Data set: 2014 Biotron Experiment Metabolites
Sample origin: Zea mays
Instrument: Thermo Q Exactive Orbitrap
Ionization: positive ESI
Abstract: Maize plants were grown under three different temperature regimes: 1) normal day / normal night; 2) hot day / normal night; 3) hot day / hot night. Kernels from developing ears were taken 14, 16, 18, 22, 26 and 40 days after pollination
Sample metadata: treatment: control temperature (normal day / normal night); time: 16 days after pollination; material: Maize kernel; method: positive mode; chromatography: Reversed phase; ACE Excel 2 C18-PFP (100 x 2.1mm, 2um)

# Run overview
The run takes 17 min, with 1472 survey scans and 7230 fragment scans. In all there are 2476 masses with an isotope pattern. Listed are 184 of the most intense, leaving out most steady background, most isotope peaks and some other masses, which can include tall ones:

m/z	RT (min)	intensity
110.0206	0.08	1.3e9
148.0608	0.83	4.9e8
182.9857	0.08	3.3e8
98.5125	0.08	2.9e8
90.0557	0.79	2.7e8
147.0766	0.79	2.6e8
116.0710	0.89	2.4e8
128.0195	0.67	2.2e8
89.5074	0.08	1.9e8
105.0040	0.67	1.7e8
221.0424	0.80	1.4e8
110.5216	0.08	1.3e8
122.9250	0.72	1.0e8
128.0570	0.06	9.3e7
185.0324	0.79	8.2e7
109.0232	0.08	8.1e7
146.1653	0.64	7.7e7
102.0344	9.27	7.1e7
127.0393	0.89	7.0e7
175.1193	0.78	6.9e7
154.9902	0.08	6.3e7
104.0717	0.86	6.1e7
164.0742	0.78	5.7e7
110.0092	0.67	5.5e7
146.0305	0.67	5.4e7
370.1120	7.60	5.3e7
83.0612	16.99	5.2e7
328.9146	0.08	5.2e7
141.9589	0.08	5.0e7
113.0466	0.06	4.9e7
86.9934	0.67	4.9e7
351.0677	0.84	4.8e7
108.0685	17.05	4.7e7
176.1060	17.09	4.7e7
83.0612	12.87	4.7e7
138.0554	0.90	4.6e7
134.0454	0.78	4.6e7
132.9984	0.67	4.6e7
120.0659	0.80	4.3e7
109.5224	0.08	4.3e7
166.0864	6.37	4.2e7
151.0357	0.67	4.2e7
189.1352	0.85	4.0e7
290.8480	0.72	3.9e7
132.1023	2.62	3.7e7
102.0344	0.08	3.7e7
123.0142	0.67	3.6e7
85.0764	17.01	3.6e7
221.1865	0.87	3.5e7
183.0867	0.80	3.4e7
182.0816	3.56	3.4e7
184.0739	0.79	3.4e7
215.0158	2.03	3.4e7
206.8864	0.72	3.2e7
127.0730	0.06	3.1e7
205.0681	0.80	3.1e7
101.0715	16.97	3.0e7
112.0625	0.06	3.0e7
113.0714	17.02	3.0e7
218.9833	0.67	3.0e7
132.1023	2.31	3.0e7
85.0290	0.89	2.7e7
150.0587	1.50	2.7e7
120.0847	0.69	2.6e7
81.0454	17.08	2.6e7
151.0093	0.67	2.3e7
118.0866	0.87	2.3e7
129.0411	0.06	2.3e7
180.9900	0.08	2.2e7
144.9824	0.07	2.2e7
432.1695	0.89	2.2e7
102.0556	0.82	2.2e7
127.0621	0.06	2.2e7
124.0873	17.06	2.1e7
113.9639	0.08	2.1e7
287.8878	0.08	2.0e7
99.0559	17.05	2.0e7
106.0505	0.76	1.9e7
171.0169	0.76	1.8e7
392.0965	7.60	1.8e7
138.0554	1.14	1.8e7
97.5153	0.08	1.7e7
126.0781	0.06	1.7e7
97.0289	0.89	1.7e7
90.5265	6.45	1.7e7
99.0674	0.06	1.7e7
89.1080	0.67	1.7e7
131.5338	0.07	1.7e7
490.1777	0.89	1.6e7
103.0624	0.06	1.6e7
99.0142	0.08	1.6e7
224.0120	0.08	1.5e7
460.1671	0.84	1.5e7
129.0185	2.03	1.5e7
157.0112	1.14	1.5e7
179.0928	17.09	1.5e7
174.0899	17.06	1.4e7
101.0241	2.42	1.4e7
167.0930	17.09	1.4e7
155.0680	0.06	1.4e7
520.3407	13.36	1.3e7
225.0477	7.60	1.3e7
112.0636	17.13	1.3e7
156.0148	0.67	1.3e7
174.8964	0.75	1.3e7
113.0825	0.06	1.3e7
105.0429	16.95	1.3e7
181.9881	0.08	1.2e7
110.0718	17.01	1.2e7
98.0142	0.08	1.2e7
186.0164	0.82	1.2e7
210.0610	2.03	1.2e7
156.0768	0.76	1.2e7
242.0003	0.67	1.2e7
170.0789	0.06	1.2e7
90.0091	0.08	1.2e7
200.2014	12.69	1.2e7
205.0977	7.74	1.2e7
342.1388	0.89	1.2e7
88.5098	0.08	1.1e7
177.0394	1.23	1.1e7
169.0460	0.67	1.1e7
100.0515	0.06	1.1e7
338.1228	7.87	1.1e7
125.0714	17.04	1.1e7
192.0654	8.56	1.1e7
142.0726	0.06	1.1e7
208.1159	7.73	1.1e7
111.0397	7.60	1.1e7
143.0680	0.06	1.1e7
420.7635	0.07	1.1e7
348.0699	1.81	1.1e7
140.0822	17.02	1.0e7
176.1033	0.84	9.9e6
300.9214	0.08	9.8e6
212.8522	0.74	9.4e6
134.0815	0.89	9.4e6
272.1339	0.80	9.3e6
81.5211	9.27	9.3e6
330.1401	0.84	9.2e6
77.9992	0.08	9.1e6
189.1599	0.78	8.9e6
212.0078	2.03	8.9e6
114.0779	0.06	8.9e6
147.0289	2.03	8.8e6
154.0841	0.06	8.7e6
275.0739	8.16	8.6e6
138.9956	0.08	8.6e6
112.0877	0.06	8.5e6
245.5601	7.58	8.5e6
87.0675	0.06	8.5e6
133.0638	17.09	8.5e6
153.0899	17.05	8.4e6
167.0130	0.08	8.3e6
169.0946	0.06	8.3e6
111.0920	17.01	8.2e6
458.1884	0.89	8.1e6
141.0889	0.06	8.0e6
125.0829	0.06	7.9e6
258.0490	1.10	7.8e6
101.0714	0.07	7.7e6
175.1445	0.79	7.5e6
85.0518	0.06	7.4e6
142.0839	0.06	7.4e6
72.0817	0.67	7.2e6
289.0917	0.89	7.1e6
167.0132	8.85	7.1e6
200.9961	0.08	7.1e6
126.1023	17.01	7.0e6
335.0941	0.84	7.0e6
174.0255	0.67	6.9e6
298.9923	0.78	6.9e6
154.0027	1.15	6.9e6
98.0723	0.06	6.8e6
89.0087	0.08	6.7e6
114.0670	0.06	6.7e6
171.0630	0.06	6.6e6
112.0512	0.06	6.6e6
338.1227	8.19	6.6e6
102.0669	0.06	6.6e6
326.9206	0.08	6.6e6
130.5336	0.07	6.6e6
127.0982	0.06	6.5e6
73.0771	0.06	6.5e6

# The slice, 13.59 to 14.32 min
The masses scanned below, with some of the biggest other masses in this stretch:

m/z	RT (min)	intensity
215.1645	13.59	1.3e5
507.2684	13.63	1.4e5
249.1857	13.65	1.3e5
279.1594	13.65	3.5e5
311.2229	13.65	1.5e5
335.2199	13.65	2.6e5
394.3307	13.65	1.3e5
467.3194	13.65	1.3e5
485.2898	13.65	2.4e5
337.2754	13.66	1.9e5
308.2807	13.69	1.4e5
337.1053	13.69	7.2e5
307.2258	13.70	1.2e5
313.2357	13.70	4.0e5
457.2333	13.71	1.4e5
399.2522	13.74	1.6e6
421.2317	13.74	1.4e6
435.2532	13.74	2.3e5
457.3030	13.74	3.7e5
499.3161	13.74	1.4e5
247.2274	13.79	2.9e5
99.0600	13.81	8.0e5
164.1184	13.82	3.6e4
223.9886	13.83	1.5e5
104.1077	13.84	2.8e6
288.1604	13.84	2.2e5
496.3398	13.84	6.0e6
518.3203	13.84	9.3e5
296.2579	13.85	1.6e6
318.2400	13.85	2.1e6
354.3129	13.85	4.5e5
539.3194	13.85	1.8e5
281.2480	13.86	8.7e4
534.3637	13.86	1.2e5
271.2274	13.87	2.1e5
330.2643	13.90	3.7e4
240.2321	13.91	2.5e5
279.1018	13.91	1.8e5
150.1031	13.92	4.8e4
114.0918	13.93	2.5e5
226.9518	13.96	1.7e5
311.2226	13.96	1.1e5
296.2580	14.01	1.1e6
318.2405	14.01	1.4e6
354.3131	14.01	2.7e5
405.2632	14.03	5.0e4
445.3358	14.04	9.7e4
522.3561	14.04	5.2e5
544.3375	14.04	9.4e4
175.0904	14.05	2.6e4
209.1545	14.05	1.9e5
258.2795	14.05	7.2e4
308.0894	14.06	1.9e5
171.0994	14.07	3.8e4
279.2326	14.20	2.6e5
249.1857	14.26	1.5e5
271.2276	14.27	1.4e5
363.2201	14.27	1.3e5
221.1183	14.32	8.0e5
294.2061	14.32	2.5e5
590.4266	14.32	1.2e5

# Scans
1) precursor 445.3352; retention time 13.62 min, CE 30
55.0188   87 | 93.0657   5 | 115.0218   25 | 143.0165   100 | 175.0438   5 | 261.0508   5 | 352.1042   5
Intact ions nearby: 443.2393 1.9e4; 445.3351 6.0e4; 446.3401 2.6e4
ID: By mass alone: 55.0188 C3H3O+.

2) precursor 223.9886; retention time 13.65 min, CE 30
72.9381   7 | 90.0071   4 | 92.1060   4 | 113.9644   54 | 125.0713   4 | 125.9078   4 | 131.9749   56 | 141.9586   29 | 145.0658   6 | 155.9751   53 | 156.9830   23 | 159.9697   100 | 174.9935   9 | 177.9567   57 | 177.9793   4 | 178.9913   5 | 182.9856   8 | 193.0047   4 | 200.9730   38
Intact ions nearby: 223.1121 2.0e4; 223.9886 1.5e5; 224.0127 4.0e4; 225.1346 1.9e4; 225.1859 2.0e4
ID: Likely inorganic or metal-containing ion. Estimated probability 0.80.

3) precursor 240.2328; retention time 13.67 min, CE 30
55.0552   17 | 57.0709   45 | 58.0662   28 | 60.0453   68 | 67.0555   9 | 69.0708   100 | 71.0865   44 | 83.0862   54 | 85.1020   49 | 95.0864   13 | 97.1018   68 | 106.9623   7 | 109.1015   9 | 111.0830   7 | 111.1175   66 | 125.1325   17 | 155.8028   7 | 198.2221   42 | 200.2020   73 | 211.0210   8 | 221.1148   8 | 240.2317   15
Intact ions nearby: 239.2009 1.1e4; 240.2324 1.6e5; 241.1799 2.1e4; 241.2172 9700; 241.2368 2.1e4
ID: By mass alone: 125.1325 C9H17+, 111.1175 C8H15+, 109.1015 C8H13+, 97.1018 C7H13+, 95.0864 C7H11+, 85.1020 C6H13+, 83.0862 C6H11+, 71.0865 C5H11+, 69.0708 C5H9+, 67.0555 C5H7+, 60.0453 C2H6NO+, 58.0662 C3H8N+, 57.0709 C4H9+, 55.0552 C4H7+.

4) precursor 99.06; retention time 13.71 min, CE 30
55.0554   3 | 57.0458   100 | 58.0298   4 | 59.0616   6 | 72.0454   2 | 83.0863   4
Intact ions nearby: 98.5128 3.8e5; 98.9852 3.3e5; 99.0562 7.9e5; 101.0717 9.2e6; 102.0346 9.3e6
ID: Unassigned.

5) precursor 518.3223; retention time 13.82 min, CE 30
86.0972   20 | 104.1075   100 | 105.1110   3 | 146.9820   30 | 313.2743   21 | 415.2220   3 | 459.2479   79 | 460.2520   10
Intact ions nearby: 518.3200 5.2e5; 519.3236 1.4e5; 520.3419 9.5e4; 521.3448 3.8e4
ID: [M+Na]+ of LPC 16:0, C24H50NO7P; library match, given at the level the spectrum supports. Compound class: lysophosphatidylcholine.
Peak formulas, by exact mass: 86.0972 C5H12N+; 104.1075 C5H14NO+; 146.9820 C2H5NaO4P+; 313.2743 C19H37O3+; 415.2220 C19H37NaO6P+ loss of C5H13NO; 459.2479 C21H41NaO7P+ loss of C3H9N

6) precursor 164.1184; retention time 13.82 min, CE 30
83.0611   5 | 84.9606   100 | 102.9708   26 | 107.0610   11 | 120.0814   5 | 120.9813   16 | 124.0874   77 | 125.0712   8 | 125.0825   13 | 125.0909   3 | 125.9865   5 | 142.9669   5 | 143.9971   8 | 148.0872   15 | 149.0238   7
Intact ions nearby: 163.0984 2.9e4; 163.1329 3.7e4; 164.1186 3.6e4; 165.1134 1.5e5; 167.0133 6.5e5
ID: By mass alone: 148.0872 C8H10N3+, 124.0874 C6H10N3+, 120.0814 C8H10N+, 107.0610 C6H7N2+, 83.0611 C4H7N2+.

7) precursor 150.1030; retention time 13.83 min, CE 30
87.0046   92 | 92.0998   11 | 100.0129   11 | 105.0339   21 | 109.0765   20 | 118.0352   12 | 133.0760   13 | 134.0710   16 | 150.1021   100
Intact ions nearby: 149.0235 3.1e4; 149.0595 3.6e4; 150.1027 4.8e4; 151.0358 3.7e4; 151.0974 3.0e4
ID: By mass alone: 133.0760 C8H9N2+, 109.0765 C6H9N2+.

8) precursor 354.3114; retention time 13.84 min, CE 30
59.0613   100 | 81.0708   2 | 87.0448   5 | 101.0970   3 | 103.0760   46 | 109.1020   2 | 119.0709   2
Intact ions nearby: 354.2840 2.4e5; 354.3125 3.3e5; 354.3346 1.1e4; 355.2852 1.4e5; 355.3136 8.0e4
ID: By mass alone: 103.0760 C5H11O2+, 87.0448 C4H7O2+, 59.0613 C2H7N2+.

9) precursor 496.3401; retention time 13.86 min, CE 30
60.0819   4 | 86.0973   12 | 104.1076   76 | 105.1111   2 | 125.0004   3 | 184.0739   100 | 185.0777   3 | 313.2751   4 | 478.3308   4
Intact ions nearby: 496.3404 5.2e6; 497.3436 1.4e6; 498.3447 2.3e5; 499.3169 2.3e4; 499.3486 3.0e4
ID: Comes out with scan 5, and the two masses fit one molecule, C24H50NO7P, as [M+Na]+ there and [M+H]+ here. lysophosphatidylcholine; LPC 16:0; C24H50NO7P; [M+H]+.
Peak formulas, by exact mass: 86.0973 C5H12N+; 104.1076 C5H14NO+; 184.0739 C5H15NO4P+; 313.2751 C19H37O3+ loss of C5H14NO4P

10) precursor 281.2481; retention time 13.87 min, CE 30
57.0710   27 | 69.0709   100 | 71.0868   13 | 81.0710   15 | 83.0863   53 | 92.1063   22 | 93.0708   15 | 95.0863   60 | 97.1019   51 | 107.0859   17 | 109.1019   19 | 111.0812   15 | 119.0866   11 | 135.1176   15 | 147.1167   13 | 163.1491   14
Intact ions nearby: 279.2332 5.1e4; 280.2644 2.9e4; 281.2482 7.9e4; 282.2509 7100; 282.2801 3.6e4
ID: [M+H]+ of C18H32O2. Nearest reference: FA 18:2; the fit is partial. Double-bond position and branching are not determined.
Peak formulas, by exact mass: 57.0710 C4H9+; 69.0709 C5H9+; 71.0868 C5H11+; 81.0710 C6H9+; 83.0863 C6H11+ loss of C12H22O2; 93.0708 C7H9+ loss of C11H24O2; 95.0863 C7H11+ loss of C11H22O2; 97.1019 C7H13+ loss of C11H20O2; 107.0859 C8H11+ loss of C10H22O2; 109.1019 C8H13+ loss of C10H20O2; 111.0812 C7H11O+ loss of C11H22O; 119.0866 C9H11+; 135.1176 C10H15+ loss of C8H18O2; 147.1167 C11H15+

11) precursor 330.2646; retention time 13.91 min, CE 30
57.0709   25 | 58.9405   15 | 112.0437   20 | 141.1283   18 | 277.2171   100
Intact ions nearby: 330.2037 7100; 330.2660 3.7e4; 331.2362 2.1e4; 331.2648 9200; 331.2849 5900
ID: By mass alone: 141.1283 C9H17O+, 57.0709 C4H9+.

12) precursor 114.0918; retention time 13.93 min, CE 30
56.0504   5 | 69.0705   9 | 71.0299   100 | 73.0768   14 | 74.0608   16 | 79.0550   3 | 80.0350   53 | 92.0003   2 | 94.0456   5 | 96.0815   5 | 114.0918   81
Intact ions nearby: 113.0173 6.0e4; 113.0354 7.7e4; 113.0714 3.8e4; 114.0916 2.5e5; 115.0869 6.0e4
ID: By mass alone: 74.0608 C3H8NO+, 73.0768 C3H9N2+, 69.0705 C5H9+, 56.0504 C3H6N+.

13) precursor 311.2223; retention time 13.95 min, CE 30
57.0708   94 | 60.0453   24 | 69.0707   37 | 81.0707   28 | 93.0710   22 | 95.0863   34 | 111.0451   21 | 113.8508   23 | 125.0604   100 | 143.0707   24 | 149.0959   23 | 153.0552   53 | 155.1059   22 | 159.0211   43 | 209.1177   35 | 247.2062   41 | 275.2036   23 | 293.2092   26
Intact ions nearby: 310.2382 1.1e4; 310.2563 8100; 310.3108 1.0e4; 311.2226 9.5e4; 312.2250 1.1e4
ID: By mass alone: 111.0451 C6H7O2+, 95.0863 C7H11+, 93.0710 C7H9+, 81.0707 C6H9+, 69.0707 C5H9+, 60.0453 C2H6NO+, 57.0708 C4H9+.

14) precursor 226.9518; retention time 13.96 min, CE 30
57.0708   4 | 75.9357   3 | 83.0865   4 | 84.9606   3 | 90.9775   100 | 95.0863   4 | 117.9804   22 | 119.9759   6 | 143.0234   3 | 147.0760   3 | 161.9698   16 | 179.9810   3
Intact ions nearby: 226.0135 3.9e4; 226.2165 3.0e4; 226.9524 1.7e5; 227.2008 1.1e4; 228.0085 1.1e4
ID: Likely salt cluster ion. Estimated probability 0.80.

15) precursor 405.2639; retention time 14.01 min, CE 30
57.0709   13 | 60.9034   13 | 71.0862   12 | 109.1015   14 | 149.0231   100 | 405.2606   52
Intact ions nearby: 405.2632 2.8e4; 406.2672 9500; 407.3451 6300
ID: By mass alone: 109.1015 C8H13+, 71.0862 C5H11+, 57.0709 C4H9+.

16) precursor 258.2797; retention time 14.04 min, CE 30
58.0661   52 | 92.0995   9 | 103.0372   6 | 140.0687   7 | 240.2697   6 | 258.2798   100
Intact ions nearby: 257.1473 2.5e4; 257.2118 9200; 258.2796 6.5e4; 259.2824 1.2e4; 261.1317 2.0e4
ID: By mass alone: 58.0661 C3H8N+.

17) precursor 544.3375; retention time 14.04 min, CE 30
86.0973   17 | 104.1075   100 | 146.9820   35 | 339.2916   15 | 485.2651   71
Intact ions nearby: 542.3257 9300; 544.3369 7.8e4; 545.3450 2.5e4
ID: [M+Na]+ of LPC 18:1, C26H52NO7P; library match, given at the level the spectrum supports.
Peak formulas, by exact mass: 86.0973 C5H12N+; 104.1075 C5H14NO+; 146.9820 C2H5NaO4P+; 339.2916 C21H39O3+; 485.2651 C23H43NaO7P+ loss of C3H9N

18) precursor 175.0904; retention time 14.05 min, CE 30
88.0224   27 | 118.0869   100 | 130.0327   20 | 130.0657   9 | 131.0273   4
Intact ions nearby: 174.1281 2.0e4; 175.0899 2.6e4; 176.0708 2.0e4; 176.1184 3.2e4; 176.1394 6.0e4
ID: No confident match or formula.

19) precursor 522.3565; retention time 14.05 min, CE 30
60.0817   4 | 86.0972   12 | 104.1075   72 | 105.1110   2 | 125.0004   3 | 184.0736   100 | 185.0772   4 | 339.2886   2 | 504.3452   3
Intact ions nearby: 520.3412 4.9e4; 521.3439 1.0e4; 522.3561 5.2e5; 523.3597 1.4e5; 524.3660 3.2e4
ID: Appears at about the same time as scan 17, and the two masses fit one molecule, C26H52NO7P, as [M+Na]+ there and [M+H]+ here. Level 3: LPC 18:1 | C26H52NO7P | [M+H]+.
Peak formulas, by exact mass: 86.0972 C5H12N+; 104.1075 C5H14NO+; 184.0736 C5H15NO4P+

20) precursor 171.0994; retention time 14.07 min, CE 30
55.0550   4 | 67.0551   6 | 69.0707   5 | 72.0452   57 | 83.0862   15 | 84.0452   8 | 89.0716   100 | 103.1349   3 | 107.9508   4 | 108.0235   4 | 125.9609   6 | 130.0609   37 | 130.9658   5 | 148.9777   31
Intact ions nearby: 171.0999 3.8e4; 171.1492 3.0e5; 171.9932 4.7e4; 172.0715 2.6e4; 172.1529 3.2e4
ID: Unknown. The spectrum may be mixed.

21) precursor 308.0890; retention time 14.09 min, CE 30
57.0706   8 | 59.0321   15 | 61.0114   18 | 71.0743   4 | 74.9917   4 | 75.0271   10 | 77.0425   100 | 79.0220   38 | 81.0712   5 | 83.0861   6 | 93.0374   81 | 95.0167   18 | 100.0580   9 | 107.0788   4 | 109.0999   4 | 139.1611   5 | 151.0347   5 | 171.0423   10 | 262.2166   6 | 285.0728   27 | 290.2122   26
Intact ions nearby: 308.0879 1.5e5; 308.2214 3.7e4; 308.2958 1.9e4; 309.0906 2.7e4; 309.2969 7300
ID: By mass alone: 83.0861 C6H11+, 57.0706 C4H9+.

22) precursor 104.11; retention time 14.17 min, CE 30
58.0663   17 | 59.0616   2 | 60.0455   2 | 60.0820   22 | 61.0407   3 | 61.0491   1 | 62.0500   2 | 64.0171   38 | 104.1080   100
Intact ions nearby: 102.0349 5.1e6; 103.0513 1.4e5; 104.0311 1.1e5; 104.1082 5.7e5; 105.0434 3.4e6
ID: By mass alone: 60.0820 C3H10N+, 60.0455 C2H6NO+, 58.0663 C3H8N+.

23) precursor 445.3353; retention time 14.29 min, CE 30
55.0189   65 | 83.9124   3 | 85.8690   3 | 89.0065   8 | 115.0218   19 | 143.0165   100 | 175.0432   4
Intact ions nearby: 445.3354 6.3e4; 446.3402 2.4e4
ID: By mass alone: 55.0189 C3H3O+.

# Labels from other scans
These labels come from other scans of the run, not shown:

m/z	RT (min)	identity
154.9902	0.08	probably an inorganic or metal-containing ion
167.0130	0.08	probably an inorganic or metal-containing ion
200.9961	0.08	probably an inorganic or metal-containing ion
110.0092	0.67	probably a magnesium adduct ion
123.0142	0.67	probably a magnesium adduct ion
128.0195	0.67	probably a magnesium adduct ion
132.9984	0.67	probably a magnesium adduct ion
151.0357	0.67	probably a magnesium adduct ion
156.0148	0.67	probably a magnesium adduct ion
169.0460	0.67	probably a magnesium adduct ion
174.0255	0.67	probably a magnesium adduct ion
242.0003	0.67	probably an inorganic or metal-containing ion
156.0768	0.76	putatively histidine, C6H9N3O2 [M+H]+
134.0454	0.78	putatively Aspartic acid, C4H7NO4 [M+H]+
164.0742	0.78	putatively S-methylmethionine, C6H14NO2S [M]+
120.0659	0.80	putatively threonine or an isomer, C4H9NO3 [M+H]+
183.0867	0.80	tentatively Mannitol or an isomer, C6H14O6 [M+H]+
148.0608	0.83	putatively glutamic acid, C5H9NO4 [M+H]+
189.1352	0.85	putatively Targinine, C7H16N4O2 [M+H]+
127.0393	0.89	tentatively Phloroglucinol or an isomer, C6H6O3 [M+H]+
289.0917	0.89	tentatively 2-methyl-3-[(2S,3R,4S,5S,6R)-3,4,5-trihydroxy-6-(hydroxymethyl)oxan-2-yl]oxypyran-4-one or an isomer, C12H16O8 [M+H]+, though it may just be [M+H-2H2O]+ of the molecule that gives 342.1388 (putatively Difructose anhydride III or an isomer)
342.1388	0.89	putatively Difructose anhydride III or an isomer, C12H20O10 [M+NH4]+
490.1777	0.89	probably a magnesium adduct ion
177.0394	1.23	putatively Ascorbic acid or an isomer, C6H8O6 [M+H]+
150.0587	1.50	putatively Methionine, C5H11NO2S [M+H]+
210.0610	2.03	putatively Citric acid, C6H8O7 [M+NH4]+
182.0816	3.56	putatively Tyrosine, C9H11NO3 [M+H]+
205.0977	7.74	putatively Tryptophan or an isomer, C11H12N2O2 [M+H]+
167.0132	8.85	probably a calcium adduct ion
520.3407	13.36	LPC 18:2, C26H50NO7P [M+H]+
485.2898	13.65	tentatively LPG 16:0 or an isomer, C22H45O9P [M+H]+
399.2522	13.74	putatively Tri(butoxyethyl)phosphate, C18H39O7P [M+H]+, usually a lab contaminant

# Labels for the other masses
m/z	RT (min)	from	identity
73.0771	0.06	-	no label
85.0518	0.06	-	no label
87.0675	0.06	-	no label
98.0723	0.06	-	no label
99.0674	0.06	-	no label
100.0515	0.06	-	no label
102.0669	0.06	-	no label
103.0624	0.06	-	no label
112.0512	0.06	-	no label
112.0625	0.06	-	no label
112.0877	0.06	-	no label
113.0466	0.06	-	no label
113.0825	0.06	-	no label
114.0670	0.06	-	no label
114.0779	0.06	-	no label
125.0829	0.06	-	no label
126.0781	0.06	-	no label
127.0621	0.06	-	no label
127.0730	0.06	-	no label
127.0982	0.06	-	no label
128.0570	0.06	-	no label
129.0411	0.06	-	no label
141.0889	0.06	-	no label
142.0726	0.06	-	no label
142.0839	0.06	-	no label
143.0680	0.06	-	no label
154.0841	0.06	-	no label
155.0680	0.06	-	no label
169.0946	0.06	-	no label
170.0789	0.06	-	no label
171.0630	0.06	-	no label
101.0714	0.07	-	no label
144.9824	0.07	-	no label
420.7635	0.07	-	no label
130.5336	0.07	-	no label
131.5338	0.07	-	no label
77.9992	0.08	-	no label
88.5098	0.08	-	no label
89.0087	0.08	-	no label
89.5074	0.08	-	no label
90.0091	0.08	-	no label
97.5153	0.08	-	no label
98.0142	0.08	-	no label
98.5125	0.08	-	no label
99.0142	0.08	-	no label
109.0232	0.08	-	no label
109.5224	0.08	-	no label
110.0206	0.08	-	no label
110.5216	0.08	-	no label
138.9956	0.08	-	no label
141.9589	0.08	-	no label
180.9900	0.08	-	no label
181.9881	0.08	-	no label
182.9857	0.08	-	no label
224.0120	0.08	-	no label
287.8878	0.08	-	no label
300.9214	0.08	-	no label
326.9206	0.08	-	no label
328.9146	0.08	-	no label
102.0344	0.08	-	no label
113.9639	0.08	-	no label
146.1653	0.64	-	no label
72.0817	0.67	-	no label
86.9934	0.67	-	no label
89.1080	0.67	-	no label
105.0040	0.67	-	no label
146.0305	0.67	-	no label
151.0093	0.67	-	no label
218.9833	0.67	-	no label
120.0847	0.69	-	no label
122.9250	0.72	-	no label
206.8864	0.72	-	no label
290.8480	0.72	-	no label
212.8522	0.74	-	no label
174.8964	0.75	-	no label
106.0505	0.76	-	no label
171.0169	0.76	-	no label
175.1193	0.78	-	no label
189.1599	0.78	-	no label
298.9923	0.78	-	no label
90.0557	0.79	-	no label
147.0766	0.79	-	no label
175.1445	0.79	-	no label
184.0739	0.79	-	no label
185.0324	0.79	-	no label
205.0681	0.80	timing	probably [M+Na]+ of the molecule that gives 183.0867 (tentatively Mannitol or an isomer)
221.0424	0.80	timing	probably [M+K]+ of the molecule that gives 183.0867 (tentatively Mannitol or an isomer)
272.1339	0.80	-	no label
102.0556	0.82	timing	probably [M+H-H2O]+ of the molecule that gives 120.0659 (putatively threonine or an isomer)
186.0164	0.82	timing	probably [M+K]+ of the molecule that gives 148.0608 (putatively glutamic acid)
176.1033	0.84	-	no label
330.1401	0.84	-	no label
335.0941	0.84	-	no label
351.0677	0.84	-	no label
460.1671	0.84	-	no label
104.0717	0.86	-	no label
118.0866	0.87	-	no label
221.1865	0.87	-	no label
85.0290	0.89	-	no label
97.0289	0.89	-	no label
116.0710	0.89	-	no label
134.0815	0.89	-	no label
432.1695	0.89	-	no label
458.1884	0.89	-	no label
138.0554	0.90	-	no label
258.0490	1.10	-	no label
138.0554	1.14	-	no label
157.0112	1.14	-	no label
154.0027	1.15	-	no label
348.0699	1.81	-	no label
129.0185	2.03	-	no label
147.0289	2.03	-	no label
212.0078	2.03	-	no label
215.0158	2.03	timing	probably [M+Na]+ of the molecule that gives 210.0610 (putatively Citric acid)
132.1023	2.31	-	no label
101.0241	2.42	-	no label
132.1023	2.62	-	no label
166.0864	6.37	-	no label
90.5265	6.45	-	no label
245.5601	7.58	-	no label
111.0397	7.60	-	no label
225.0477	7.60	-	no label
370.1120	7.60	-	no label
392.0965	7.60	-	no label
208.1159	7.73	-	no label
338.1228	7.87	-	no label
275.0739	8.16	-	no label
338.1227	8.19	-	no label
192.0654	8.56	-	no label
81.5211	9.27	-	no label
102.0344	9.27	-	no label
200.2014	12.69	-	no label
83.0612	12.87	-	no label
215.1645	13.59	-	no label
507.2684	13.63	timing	probably [M+Na]+ of the molecule that gives 485.2898 (tentatively LPG 16:0 or an isomer)
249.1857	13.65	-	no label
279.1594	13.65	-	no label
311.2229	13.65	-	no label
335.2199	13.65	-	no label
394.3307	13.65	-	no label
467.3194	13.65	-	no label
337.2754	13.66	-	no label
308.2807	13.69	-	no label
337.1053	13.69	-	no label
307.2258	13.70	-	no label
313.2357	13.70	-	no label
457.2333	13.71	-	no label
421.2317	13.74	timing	probably [M+Na]+ of the molecule that gives 399.2522 (putatively Tri(butoxyethyl)phosphate), usually a lab contaminant
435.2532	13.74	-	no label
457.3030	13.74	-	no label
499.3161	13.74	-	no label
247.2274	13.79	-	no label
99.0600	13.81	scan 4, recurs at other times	no label (perhaps background, or a peak's tail)
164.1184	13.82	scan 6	no label
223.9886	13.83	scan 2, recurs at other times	probably an inorganic or metal-containing ion (perhaps background, or a peak's tail)
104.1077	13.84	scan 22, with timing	probably an in-source fragment of the molecule that gives 496.3398 (LPC 16:0)
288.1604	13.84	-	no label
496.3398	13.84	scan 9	LPC 16:0, C24H50NO7P [M+H]+
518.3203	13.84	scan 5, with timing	probably [M+Na]+ of the molecule that gives 496.3398 (LPC 16:0)
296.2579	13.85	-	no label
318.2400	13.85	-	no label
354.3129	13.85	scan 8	no label
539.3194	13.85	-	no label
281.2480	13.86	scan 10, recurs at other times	tentatively FA 18:2 or an isomer, C18H32O2 [M+H]+ (perhaps background, or a peak's tail)
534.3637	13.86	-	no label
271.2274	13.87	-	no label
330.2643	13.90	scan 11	no label
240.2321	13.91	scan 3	no label
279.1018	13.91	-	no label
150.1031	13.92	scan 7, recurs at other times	no label (perhaps background, or a peak's tail)
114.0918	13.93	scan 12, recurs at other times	no label (perhaps background, or a peak's tail)
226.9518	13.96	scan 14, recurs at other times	probably a salt cluster ion (perhaps background, or a peak's tail)
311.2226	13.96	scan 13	no label
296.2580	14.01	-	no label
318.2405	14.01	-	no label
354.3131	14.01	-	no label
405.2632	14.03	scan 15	no label
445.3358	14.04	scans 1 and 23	no label
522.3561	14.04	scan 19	LPC 18:1, C26H52NO7P [M+H]+
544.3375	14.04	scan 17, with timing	probably [M+Na]+ of the molecule that gives 522.3561 (LPC 18:1)
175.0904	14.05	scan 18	no label
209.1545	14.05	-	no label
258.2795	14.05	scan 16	no label
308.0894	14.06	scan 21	no label
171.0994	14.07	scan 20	no label
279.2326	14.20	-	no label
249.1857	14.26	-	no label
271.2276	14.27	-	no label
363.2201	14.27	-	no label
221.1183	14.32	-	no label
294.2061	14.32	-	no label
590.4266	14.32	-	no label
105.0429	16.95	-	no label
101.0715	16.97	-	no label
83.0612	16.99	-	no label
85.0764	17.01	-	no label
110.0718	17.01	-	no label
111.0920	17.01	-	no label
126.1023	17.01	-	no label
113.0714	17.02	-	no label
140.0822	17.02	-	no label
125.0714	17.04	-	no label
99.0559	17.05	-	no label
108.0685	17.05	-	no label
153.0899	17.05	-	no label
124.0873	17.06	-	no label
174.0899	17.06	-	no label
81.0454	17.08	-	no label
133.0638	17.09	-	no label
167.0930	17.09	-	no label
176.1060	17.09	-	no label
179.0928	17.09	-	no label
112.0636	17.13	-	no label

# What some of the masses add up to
- At 0.80 min, 2 masses probably come from one molecule, putatively threonine or an isomer (C4H9NO3): 120.0659 [M+H]+ and 102.0556 [M+H-H2O]+.
- At 0.80 min, 3 masses probably come from one molecule, tentatively Mannitol or an isomer (C6H14O6): 183.0867 [M+H]+, 205.0681 [M+Na]+ and 221.0424 [M+K]+.
- At 0.83 min, 2 masses probably come from one molecule, putatively glutamic acid (C5H9NO4): 148.0608 [M+H]+ and 186.0164 [M+K]+.
- At 2.03 min, 2 masses probably come from one molecule, putatively Citric acid (C6H8O7): 210.0610 [M+NH4]+ and 215.0158 [M+Na]+.
- At 13.65 min, 2 masses probably come from one molecule, tentatively LPG 16:0 or an isomer (C22H45O9P): 485.2898 [M+H]+ and 507.2684 [M+Na]+.
- At 13.74 min, 2 masses probably come from one molecule, putatively Tri(butoxyethyl)phosphate (C18H39O7P), usually a lab contaminant: 399.2522 [M+H]+ and 421.2317 [M+Na]+.
- At 13.84 min, 3 masses probably come from one molecule, LPC 16:0 (C24H50NO7P): 496.3398 [M+H]+, 518.3203 [M+Na]+ and 104.1077 fragment.
- At 14.04 min, 2 masses probably come from one molecule, LPC 18:1 (C26H52NO7P): 522.3561 [M+H]+ and 544.3375 [M+Na]+.